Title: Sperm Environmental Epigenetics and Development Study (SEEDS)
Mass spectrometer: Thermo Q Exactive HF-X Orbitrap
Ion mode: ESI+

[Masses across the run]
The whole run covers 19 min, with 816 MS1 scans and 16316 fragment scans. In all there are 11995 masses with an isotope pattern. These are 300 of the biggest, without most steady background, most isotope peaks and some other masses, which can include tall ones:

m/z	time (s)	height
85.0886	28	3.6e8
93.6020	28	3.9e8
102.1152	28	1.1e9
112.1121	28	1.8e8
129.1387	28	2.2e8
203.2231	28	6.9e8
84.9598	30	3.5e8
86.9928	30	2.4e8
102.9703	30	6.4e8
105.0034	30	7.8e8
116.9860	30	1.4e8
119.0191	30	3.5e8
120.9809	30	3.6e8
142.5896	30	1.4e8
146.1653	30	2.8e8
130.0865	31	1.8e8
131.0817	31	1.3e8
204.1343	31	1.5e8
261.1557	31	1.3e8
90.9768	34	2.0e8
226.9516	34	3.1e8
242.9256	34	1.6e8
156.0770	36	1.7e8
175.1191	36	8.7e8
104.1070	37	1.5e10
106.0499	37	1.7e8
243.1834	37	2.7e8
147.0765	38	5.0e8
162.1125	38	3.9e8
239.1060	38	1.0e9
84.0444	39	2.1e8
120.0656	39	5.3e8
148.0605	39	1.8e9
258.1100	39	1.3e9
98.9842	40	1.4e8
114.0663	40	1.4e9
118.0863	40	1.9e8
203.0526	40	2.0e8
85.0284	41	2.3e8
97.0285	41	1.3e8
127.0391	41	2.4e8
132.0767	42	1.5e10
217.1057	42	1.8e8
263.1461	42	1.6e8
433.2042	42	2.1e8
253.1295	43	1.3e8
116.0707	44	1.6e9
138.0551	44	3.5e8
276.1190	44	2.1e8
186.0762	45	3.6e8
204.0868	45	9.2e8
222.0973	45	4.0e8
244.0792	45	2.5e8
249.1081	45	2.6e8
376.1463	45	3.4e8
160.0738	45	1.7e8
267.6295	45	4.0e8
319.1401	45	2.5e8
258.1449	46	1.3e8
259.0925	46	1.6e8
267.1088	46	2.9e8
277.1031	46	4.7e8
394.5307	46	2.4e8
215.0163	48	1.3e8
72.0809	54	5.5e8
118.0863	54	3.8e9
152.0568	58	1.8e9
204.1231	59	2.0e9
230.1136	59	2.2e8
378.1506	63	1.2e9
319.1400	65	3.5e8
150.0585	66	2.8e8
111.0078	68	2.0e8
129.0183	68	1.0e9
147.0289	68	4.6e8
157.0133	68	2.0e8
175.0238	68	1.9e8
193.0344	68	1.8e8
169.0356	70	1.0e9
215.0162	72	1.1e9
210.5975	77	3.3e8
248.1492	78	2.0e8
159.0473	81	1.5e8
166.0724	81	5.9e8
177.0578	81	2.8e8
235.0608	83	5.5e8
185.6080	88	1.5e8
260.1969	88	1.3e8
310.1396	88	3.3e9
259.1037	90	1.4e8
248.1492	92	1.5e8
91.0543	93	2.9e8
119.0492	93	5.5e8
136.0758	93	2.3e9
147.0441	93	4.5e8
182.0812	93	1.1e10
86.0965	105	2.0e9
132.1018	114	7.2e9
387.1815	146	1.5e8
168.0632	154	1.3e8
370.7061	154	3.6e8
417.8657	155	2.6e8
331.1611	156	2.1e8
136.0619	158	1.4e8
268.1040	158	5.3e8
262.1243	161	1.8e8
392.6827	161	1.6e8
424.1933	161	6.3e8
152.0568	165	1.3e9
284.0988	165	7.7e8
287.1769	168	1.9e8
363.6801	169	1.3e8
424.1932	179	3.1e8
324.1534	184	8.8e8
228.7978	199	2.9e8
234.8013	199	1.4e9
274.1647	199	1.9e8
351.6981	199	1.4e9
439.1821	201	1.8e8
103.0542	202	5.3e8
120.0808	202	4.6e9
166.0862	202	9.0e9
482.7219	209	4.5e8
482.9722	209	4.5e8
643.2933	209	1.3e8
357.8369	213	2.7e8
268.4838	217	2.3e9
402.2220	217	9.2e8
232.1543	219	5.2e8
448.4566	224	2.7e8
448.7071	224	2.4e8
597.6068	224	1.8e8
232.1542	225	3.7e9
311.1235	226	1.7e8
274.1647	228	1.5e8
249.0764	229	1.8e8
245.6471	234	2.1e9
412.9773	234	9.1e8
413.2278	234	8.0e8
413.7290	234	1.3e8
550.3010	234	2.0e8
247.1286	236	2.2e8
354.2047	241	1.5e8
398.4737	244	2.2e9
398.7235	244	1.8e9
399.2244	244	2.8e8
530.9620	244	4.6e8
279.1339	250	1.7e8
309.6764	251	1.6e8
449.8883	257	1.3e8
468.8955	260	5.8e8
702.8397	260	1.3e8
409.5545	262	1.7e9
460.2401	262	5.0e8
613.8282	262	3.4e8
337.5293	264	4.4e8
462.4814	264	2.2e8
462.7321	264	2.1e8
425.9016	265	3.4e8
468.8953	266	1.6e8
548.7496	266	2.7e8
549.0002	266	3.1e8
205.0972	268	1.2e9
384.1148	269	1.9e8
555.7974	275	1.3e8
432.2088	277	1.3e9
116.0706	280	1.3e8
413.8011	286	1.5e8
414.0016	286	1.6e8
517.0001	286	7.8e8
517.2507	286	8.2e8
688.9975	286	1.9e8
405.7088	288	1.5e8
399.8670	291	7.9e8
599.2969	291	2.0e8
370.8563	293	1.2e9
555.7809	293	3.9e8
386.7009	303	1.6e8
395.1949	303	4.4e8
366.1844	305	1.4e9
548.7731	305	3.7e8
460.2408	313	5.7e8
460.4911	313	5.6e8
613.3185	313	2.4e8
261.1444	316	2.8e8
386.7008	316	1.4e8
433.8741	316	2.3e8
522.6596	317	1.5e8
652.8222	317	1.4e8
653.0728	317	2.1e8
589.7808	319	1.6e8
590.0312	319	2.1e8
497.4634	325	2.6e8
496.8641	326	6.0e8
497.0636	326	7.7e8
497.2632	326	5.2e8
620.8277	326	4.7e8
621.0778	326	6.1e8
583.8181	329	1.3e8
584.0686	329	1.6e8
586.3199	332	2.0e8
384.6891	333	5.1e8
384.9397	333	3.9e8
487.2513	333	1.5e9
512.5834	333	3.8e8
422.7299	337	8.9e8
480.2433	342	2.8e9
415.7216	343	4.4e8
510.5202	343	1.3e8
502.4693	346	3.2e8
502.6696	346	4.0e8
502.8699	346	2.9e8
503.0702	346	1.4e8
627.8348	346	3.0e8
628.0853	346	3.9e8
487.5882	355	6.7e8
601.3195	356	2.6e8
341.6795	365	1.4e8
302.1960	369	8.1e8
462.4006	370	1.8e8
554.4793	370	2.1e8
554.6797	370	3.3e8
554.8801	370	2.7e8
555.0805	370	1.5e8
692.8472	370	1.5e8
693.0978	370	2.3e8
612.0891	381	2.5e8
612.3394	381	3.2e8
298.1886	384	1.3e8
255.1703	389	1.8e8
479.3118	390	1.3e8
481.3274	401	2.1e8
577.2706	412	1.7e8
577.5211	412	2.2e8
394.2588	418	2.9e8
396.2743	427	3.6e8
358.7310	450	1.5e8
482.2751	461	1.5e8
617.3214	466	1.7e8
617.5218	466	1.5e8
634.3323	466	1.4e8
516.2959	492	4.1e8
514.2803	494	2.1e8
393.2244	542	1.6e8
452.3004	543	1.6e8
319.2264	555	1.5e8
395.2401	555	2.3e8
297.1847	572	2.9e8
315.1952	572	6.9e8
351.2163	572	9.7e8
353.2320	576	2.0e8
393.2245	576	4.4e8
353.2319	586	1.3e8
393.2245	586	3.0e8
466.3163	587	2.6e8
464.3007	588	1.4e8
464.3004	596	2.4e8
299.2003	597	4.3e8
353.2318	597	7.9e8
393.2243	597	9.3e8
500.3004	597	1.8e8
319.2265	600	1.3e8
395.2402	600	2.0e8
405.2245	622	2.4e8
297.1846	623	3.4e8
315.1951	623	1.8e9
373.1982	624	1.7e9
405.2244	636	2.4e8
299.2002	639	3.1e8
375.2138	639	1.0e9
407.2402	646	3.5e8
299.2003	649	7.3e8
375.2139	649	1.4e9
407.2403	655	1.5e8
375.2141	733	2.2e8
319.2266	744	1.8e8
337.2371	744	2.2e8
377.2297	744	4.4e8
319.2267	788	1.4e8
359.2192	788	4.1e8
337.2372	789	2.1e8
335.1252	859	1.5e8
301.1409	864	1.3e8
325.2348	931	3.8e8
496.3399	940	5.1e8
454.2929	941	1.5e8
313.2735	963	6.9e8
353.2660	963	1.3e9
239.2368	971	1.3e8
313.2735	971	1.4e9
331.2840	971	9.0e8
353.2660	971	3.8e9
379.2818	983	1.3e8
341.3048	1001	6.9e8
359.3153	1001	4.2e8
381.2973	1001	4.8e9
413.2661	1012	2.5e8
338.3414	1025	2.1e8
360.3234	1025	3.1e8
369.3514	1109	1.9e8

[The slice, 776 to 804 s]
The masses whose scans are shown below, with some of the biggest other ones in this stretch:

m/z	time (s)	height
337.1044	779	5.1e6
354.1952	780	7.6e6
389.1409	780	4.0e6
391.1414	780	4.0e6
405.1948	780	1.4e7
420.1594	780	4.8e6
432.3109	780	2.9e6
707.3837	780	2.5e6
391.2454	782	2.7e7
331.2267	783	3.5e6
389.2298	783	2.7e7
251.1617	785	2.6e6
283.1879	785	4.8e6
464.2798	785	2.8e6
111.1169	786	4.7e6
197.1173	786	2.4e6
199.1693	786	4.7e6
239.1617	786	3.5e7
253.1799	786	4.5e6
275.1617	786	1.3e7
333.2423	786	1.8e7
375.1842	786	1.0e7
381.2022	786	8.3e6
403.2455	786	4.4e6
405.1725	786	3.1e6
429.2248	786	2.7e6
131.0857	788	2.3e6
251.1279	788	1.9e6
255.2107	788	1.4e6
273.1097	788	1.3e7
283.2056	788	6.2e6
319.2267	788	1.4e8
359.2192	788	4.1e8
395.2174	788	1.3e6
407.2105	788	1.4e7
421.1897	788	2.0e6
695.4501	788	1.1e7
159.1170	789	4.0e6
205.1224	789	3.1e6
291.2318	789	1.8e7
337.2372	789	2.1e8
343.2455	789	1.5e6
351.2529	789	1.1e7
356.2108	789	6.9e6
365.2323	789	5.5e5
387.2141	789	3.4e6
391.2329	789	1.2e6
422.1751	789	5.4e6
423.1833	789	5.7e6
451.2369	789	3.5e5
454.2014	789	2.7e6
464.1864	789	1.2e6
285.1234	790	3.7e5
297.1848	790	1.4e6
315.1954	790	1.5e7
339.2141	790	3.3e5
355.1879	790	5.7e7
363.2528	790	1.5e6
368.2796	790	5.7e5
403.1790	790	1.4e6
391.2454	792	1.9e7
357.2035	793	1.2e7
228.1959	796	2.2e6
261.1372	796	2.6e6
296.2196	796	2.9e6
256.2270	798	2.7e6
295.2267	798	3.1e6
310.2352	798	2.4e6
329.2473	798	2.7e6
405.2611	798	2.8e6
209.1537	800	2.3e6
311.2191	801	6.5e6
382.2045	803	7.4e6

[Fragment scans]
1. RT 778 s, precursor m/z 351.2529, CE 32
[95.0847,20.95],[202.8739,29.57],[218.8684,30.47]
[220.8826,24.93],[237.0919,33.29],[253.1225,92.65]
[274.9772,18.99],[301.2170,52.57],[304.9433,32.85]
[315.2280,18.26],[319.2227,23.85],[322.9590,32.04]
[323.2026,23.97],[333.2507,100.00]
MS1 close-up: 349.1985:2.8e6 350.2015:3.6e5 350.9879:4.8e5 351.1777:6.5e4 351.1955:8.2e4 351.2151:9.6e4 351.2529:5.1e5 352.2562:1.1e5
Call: Ion formula C21H35O4+; adduct and structure open. A better scan would help confirm this. Much of the strong signal is not assigned to this ion. The spectrum may be mixed.

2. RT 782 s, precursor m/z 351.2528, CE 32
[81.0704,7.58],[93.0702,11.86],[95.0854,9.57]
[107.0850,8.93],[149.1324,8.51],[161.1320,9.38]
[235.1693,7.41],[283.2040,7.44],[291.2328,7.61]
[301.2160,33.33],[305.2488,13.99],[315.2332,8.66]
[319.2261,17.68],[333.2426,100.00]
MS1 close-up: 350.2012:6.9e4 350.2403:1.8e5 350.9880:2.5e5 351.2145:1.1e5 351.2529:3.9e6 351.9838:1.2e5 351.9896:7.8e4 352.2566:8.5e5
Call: Ion formula C21H35O4+; adduct and structure open. Confidence 1.00.
Assigned peaks:
  m/z 81.0704 C6H9+
  m/z 93.0702 C7H9+
  m/z 95.0854 C7H11+
  m/z 107.0850 C8H11+
  m/z 149.1324 C11H17+
  m/z 161.1320 C12H17+
  m/z 235.1693 C15H23O2+
  m/z 291.2328 C19H31O2+
  m/z 301.2160 C20H29O2+
  m/z 305.2488 C20H33O2+
  m/z 315.2332 C21H31O2+
  m/z 319.2261 C20H31O3+
  m/z 333.2426 C21H33O3+

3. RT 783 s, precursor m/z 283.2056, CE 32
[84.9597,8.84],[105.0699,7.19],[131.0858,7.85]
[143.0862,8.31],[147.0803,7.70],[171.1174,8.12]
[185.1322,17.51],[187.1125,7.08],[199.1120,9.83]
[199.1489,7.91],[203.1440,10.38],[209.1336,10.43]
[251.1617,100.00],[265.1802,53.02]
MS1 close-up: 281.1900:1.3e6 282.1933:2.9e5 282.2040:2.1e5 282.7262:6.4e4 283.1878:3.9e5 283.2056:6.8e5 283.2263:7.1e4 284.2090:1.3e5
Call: Low-mass fragments fit 171.1174 C13H15+, 143.0862 C11H11+, 131.0858 C10H11+, 105.0699 C8H9+. No formula scored well. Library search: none.

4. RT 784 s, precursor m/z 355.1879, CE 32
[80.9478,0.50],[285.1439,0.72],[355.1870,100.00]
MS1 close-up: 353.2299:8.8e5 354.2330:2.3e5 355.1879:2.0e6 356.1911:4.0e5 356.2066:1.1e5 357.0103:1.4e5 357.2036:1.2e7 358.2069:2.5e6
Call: Best ion formula, uncertain: C20H28NaO4+. A better scan would help confirm this.

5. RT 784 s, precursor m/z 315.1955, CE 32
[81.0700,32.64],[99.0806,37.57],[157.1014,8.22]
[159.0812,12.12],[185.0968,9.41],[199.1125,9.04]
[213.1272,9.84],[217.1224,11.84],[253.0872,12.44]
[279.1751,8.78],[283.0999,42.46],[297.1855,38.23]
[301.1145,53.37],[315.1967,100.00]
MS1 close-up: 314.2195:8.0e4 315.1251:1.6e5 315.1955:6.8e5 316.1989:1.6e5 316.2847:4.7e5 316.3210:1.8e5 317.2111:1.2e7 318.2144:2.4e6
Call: Best ion formula, uncertain: C20H27O3+. May be an in-source fragment. Confidence 0.77.
Assigned peaks:
  m/z 81.0700 C6H9+
  m/z 99.0806 C6H11O+
  m/z 157.1014 C12H13+
  m/z 159.0812 C11H11O+
  m/z 185.0968 C13H13O+
  m/z 199.1125 C14H15O+
  m/z 213.1272 C15H17O+
  m/z 217.1224 C14H17O2+
  m/z 279.1751 C20H23O+
  m/z 297.1855 C20H25O2+
  m/z 315.1967 C20H27O3+ (precursor)

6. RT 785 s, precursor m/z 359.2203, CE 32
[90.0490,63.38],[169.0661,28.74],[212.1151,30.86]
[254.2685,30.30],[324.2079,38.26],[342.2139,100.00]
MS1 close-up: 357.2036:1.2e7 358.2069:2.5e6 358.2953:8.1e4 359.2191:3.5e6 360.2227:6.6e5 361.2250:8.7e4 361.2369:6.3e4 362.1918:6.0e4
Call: Ion formula C20H32NaO4+; adduct and structure open. Another ion of the same compound would help confirm this.

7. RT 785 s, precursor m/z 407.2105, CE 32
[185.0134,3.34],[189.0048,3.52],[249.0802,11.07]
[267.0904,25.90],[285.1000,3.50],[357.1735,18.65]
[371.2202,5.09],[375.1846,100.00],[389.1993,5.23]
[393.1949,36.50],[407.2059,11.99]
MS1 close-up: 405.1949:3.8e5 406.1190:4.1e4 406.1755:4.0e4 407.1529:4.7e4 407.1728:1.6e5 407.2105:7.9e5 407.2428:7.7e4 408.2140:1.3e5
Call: Likely metal adduct ion. Confidence 0.52.

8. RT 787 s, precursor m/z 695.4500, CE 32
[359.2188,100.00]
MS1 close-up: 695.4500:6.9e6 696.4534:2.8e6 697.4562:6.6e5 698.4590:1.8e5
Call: Comes out with scan 6, and the two masses fit one molecule, C20H32O4, as [M+Na]+ there and [2M+Na]+ here. The ion is then C40H64NaO8+.
Assigned peaks:
  m/z 359.2188 C20H32NaO4+

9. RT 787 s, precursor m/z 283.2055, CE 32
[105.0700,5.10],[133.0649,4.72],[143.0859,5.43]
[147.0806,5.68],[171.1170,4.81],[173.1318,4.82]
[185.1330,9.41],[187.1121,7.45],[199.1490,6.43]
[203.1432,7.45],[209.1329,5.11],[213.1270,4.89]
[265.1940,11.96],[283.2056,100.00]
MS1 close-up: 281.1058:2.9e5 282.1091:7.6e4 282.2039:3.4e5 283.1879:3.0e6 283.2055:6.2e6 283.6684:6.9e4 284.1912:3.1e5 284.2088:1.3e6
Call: Ion formula C20H27O+; adduct and structure open. Confidence 1.00.
Assigned peaks:
  m/z 105.0700 C8H9+
  m/z 133.0649 C9H9O+
  m/z 143.0859 C11H11+
  m/z 147.0806 C10H11O+
  m/z 171.1170 C13H15+
  m/z 173.1318 C13H17+
  m/z 185.1330 C14H17+
  m/z 187.1121 C13H15O+
  m/z 199.1490 C15H19+
  m/z 203.1432 C14H19O+
  m/z 209.1329 C16H17+
  m/z 213.1270 C15H17O+
  m/z 283.2056 C20H27O+ (precursor)

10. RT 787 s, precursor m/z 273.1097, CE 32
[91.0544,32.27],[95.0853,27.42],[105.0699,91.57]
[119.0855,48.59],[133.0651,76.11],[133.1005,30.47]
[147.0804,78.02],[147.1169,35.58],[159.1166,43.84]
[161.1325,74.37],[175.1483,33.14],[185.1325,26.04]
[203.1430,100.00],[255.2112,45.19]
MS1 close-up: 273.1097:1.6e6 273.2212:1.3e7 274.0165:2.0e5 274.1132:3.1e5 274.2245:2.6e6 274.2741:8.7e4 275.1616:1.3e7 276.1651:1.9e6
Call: Ion formula C14H18NaO4+; adduct and structure open. Confidence 0.98. Likely class: Benzene and substituted derivatives. Another ion of the same compound would help confirm this. The spectrum may be mixed.
Assigned peaks:
  m/z 91.0544 C7H7+
  m/z 95.0853 C7H11+
  m/z 105.0699 C8H9+
  m/z 119.0855 C9H11+
  m/z 133.0651 C9H9O+
  m/z 133.1005 C10H13+
  m/z 147.0804 C10H11O+
  m/z 147.1169 C11H15+
  m/z 159.1166 C12H15+
  m/z 161.1325 C12H17+

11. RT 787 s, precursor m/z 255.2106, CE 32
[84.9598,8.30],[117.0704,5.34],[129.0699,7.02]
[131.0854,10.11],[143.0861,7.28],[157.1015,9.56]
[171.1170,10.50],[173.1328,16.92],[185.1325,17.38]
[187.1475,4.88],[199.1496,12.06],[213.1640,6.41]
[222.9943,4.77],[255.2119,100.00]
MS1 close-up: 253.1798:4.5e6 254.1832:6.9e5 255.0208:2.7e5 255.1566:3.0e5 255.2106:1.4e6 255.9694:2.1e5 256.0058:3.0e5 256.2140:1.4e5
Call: Ion formula C19H27+; adduct and structure open. Confidence 1.00.
Assigned peaks:
  m/z 117.0704 C9H9+
  m/z 129.0699 C10H9+
  m/z 131.0854 C10H11+
  m/z 143.0861 C11H11+
  m/z 157.1015 C12H13+
  m/z 171.1170 C13H15+
  m/z 173.1328 C13H17+
  m/z 185.1325 C14H17+
  m/z 187.1475 C14H19+
  m/z 213.1640 C16H21+
  m/z 255.2119 C19H27+ (precursor)

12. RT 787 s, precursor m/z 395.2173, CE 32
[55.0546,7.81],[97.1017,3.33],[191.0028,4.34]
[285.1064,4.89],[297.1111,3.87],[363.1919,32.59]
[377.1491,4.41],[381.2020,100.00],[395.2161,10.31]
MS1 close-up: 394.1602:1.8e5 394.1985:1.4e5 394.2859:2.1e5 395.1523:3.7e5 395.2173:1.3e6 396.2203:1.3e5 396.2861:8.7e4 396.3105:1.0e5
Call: Precursor loses CH4O to 363.1919. Low-mass fragments fit 55.0546 C4H7+. Formula candidates: C20H31N2O6+, score 0.42. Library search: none.

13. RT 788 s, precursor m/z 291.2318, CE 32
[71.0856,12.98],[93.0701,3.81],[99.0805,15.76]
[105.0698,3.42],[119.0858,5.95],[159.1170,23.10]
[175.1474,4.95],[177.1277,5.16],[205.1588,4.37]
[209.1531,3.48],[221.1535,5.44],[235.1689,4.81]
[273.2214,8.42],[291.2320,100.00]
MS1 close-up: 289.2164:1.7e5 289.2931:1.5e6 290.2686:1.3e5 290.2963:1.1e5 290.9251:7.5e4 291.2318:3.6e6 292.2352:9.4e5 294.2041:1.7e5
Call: Ion formula C19H31O2+; adduct and structure open. Confidence 1.00.
Assigned peaks:
  m/z 71.0856 C5H11+
  m/z 93.0701 C7H9+
  m/z 99.0805 C6H11O+
  m/z 105.0698 C8H9+
  m/z 119.0858 C9H11+
  m/z 159.1170 C12H15+
  m/z 175.1474 C13H19+
  m/z 177.1277 C12H17O+
  m/z 205.1588 C14H21O+
  m/z 209.1531 C13H21O2+
  m/z 221.1535 C14H21O2+
  m/z 235.1689 C15H23O2+
  m/z 273.2214 C19H29O+
  m/z 291.2320 C19H31O2+ (precursor)

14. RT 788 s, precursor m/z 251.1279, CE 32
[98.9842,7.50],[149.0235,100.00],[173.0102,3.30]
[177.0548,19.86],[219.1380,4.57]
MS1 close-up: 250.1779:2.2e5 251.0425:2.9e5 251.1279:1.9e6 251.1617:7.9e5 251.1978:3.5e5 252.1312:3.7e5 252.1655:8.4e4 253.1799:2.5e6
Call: Likely formula C14H18O4 ([M+H]+, ion C14H19O4+). Confidence 0.97. Likely class: Benzene and substituted derivatives.
Assigned peaks:
  m/z 149.0235 C8H5O3+
  m/z 177.0548 C10H9O3+
Chance of each structure for C14H18O4 [M+H]+:
  2-O-butyl 1-O-ethyl benzene-1,2-dicarboxylate, CCCCOC(=O)c1ccccc1C(=O)OCC, p=0.07
  1-O-ethyl 2-O-(2-methylpropyl) benzene-1,2-dicarboxylate, CCOC(=O)c1ccccc1C(=O)OCC(C)C, p=0.04
  none of these, p=0.89

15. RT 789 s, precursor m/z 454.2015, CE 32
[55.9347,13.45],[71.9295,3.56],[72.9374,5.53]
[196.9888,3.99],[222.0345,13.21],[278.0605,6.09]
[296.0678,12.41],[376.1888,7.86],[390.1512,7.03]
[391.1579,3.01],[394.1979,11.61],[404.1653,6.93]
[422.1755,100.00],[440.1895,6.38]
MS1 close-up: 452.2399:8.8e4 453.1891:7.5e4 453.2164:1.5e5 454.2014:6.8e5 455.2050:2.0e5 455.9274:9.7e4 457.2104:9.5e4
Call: Precursor loses CH4O to 422.1755. Formula candidates: C24H31F3NO2S+, score 0.44. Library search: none.

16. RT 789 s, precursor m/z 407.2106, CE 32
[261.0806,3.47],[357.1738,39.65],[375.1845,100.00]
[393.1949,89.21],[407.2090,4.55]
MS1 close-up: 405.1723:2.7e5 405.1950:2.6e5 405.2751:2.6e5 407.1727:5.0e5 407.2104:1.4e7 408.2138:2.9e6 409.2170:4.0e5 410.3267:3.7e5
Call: Precursor loses CH4O to 375.1845. Formula candidates: C19H37O5P2+, score 0.47; C20H31N4O3S+, score 0.18. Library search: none.

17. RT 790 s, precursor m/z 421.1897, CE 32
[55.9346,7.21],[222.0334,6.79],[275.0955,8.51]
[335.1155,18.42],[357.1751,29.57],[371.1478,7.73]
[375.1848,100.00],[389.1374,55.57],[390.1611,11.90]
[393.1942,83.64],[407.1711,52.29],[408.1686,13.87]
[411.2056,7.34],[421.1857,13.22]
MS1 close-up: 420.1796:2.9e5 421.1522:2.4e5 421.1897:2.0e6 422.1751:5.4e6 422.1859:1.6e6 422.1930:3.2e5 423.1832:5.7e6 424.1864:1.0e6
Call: Precursor loses CO to 393.1942, CH2O2 to 375.1848, CH2O2 + H2O to 357.1751. No formula scored well. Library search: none.

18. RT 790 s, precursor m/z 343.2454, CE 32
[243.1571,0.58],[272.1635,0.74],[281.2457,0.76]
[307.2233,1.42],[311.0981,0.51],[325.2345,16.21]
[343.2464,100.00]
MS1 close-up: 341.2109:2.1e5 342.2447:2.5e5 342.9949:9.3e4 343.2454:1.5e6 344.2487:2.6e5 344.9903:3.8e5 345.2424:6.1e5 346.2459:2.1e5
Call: Precursor loses H2O to 325.2345. No formula scored well. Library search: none.

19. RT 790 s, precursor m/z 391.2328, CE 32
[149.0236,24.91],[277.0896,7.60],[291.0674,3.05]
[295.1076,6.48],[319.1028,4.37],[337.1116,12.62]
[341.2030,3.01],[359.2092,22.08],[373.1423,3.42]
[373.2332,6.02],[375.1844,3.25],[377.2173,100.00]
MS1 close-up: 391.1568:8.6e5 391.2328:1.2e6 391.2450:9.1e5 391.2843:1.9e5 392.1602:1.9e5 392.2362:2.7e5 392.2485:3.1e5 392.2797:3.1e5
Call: Best ion formula, uncertain: C19H35O8+. This spectrum alone may not be enough to confirm it. Confidence 0.79. The spectrum may be mixed.
Assigned peaks:
  m/z 149.0236 C8H5O3+
  m/z 377.2173 C18H33O8+
Chance of each structure for C19H34O8 [M+H]+:
  O=C1CCCCCCCC(=O)OCCOCCOCCOCCOCCO1 (in silico), p=0.12
  none of these, p=0.88

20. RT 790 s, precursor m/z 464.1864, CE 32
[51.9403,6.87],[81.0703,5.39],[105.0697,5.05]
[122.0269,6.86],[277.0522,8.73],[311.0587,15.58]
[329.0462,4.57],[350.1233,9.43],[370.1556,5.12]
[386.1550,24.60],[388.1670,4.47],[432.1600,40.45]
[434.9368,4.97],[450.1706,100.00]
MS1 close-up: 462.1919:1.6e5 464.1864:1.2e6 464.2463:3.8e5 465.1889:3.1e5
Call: Precursor loses CH4O to 432.1600. Formula candidates: C30H26NO4+, score 0.54. If right, neutral C30H25NO4, [M+H]+. Assuming C30H26NO4+: assigned ions: 450.1706 C29H24NO4+, 432.1600 C29H22NO3+, 386.1550 C28H20NO+, 105.0697 C8H9+, 81.0703 C6H9+. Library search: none.

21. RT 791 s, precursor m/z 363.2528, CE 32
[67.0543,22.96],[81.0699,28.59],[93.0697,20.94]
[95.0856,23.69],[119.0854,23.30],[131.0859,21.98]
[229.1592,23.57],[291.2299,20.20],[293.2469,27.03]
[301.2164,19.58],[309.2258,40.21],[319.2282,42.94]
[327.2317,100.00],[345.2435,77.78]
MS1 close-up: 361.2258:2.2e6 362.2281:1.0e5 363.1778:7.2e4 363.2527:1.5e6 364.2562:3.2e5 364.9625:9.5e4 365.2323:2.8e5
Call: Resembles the [M+H-H2O]+ spectrum of Prostaglandin E2 (CCCCCC(O)C=CC1C(O)CC(=O)C1CC=CCCCC(=O)O, m/z 335.2217); the precursor differs by +C2H4. Ion formula C22H35O4+. Treat the relationship as a lead only.
Assigned peaks:
  m/z 67.0543 C5H7+
  m/z 81.0699 C6H9+
  m/z 93.0697 C7H9+
  m/z 95.0856 C7H11+
  m/z 119.0854 C9H11+
  m/z 131.0859 C10H11+
  m/z 229.1592 C16H21O+
  m/z 293.2469 C19H33O2+
  m/z 301.2164 C20H29O2+
  m/z 319.2282 C20H31O3+
  m/z 327.2317 C22H31O2+
  m/z 345.2435 C22H33O3+

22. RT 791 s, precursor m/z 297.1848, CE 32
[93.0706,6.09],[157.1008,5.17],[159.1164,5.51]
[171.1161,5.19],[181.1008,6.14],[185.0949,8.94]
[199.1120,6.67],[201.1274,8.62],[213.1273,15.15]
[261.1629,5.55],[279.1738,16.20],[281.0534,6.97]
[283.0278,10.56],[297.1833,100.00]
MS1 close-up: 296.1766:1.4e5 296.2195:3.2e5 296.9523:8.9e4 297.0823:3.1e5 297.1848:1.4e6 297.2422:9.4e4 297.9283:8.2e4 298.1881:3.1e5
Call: Precursor loses H2O to 279.1738, 2 H2O to 261.1629. Low-mass fragments fit 159.1164 C12H15+, 157.1008 C12H13+, 93.0706 C7H9+. No formula scored well. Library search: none.

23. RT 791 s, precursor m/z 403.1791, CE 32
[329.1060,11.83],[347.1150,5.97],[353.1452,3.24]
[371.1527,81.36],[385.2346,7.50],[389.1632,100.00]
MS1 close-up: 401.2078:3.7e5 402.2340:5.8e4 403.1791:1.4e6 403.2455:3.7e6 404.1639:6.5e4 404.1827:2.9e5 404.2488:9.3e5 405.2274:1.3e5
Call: Precursor loses CH4O to 371.1527. No formula scored well. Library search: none. The spectrum may be mixed.

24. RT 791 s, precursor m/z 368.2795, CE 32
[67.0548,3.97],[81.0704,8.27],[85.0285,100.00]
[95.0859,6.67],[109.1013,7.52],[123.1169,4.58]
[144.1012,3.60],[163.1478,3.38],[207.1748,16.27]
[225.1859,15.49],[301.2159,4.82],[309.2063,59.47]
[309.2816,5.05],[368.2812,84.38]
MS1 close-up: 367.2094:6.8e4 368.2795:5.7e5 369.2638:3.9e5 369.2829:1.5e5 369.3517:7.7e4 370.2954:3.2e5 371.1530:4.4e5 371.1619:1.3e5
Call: CAR 14:2, C21H37NO4, [M+H]+; acylcarnitine by its class-specific fragments. The chain is known only by its carbons and double bonds.
Assigned peaks:
  m/z 81.0704 C6H9+
  m/z 85.0285 C4H5O2+
  m/z 95.0859 C7H11+
  m/z 109.1013 C8H13+
  m/z 123.1169 C9H15+
  m/z 207.1748 C14H23O+
  m/z 225.1859 C14H25O2+
  m/z 301.2159 C20H29O2+
  m/z 309.2063 C18H29O4+
  m/z 368.2812 C21H38NO4+ (precursor)

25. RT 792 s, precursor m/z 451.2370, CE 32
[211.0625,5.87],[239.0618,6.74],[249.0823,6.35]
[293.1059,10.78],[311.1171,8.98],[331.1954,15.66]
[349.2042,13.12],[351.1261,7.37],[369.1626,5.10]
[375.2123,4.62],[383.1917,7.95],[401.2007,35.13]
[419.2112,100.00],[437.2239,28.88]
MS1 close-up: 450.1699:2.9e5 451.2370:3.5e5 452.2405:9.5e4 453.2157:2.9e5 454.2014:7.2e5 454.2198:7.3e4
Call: Precursor loses CH4O to 419.2112. Formula candidates: C22H35N4O4S+, score 0.12. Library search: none.

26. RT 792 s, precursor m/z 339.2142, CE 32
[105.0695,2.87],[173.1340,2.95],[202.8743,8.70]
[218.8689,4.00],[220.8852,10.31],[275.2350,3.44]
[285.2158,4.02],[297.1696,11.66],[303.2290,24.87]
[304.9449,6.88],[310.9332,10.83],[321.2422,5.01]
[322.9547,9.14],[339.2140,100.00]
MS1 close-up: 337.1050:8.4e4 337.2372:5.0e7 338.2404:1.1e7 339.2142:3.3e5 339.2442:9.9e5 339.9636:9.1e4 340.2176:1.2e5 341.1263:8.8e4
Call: Best ion formula, uncertain: C17H32NaO5+. Another ion of the same compound would help confirm this. The spectrum may be mixed.

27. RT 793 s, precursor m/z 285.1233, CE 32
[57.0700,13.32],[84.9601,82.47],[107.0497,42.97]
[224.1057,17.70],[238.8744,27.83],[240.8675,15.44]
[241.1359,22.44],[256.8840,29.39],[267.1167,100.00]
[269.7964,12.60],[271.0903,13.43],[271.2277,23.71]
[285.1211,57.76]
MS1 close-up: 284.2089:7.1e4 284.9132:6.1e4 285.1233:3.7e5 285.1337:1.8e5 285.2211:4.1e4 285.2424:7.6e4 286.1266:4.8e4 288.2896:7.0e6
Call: Low-mass fragments fit 107.0497 C7H7O+, 57.0700 C4H9+. No formula scored well. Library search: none.

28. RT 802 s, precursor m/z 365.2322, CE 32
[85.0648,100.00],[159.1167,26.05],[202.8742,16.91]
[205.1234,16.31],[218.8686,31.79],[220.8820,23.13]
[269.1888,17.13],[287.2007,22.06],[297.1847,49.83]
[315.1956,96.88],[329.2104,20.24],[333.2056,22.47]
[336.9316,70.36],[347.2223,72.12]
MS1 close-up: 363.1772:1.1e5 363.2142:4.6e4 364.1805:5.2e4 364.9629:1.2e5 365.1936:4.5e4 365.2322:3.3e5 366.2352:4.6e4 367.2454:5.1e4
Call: Best ion formula, uncertain: C21H33O5+. Confidence 0.64.
Assigned peaks:
  m/z 85.0648 C5H9O+
  m/z 159.1167 C12H15+
  m/z 205.1234 C13H17O2+
  m/z 287.2007 C19H27O2+
  m/z 297.1847 C20H25O2+
  m/z 315.1956 C20H27O3+
  m/z 329.2104 C21H29O3+
  m/z 333.2056 C20H29O4+
  m/z 347.2223 C21H31O4+

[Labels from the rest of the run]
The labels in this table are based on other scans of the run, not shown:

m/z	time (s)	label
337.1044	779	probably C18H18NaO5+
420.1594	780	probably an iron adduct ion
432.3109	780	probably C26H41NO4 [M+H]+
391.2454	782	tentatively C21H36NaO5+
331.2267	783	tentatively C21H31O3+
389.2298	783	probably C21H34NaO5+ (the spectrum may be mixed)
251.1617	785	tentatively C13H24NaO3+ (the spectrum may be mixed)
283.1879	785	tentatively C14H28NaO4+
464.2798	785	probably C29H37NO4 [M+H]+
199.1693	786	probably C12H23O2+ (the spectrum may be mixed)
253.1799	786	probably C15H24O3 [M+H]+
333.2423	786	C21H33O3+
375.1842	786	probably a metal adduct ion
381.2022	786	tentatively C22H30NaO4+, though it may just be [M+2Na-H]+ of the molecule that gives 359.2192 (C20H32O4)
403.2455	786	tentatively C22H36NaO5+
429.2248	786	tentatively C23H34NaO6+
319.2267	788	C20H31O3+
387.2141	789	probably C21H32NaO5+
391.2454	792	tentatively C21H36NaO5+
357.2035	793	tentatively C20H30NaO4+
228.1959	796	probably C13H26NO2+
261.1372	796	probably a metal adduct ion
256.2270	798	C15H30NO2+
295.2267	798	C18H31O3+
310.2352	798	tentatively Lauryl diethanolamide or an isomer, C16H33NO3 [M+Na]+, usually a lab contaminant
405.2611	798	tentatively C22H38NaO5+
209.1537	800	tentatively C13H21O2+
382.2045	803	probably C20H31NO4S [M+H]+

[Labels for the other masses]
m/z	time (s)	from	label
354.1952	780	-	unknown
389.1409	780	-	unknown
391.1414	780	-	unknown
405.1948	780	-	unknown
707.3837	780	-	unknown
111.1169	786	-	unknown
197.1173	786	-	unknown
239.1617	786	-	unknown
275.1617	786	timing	probably [M+Na]+ of the molecule that gives 253.1799 (C15H24O3)
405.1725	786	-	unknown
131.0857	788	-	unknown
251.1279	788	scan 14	probably C14H18O4 [M+H]+
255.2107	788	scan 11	C19H27+
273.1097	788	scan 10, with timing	probably [M+Na]+ of the molecule that gives 251.1279 (C14H18O4)
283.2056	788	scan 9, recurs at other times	C20H27O+ (perhaps background, or a peak's tail)
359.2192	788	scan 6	probably C20H32NaO4+, which with 337.2372 and 695.4501 fits [M+Na]+ of C20H32O4
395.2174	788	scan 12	unknown
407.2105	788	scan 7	probably a metal adduct ion
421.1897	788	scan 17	unknown
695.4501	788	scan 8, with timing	probably [2M+Na]+ of the molecule that gives 359.2192 (C20H32O4)
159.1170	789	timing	probably an in-source fragment of the molecule that gives 291.2318 (C19H31O2+)
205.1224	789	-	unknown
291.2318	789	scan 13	C19H31O2+
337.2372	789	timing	probably [M+H]+ of the molecule that gives 359.2192 (C20H32O4)
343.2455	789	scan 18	unknown
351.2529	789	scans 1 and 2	probably C21H35O4+ (the spectrum may be mixed)
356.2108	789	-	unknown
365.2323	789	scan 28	tentatively C21H33O5+
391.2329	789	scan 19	tentatively C19H35O8+ (the spectrum may be mixed)
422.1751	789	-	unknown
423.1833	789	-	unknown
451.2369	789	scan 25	unknown
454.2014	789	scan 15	unknown
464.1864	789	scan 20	unknown
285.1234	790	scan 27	unknown
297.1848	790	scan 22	unknown
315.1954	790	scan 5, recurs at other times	tentatively C20H27O3+ (perhaps background, or a peak's tail)
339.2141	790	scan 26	tentatively C17H32NaO5+ (the spectrum may be mixed)
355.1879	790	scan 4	tentatively C20H28NaO4+
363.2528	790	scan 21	C22H35O4+
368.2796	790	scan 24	CAR 14:2, C21H37NO4 [M+H]+
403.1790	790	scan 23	unknown
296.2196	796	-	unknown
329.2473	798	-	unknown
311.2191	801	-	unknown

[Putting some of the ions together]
- At 786 s, 2 masses probably come from one molecule, C15H24O3: 253.1799 [M+H]+ and 275.1617 [M+Na]+.
- At 788 s, 2 masses probably come from one molecule, C14H18O4: 251.1279 [M+H]+ and 273.1097 [M+Na]+.
- At 788 s, 3 masses probably come from one molecule, C20H32O4: 359.2192 [M+Na]+, 337.2372 [M+H]+ and 695.4501 [2M+Na]+.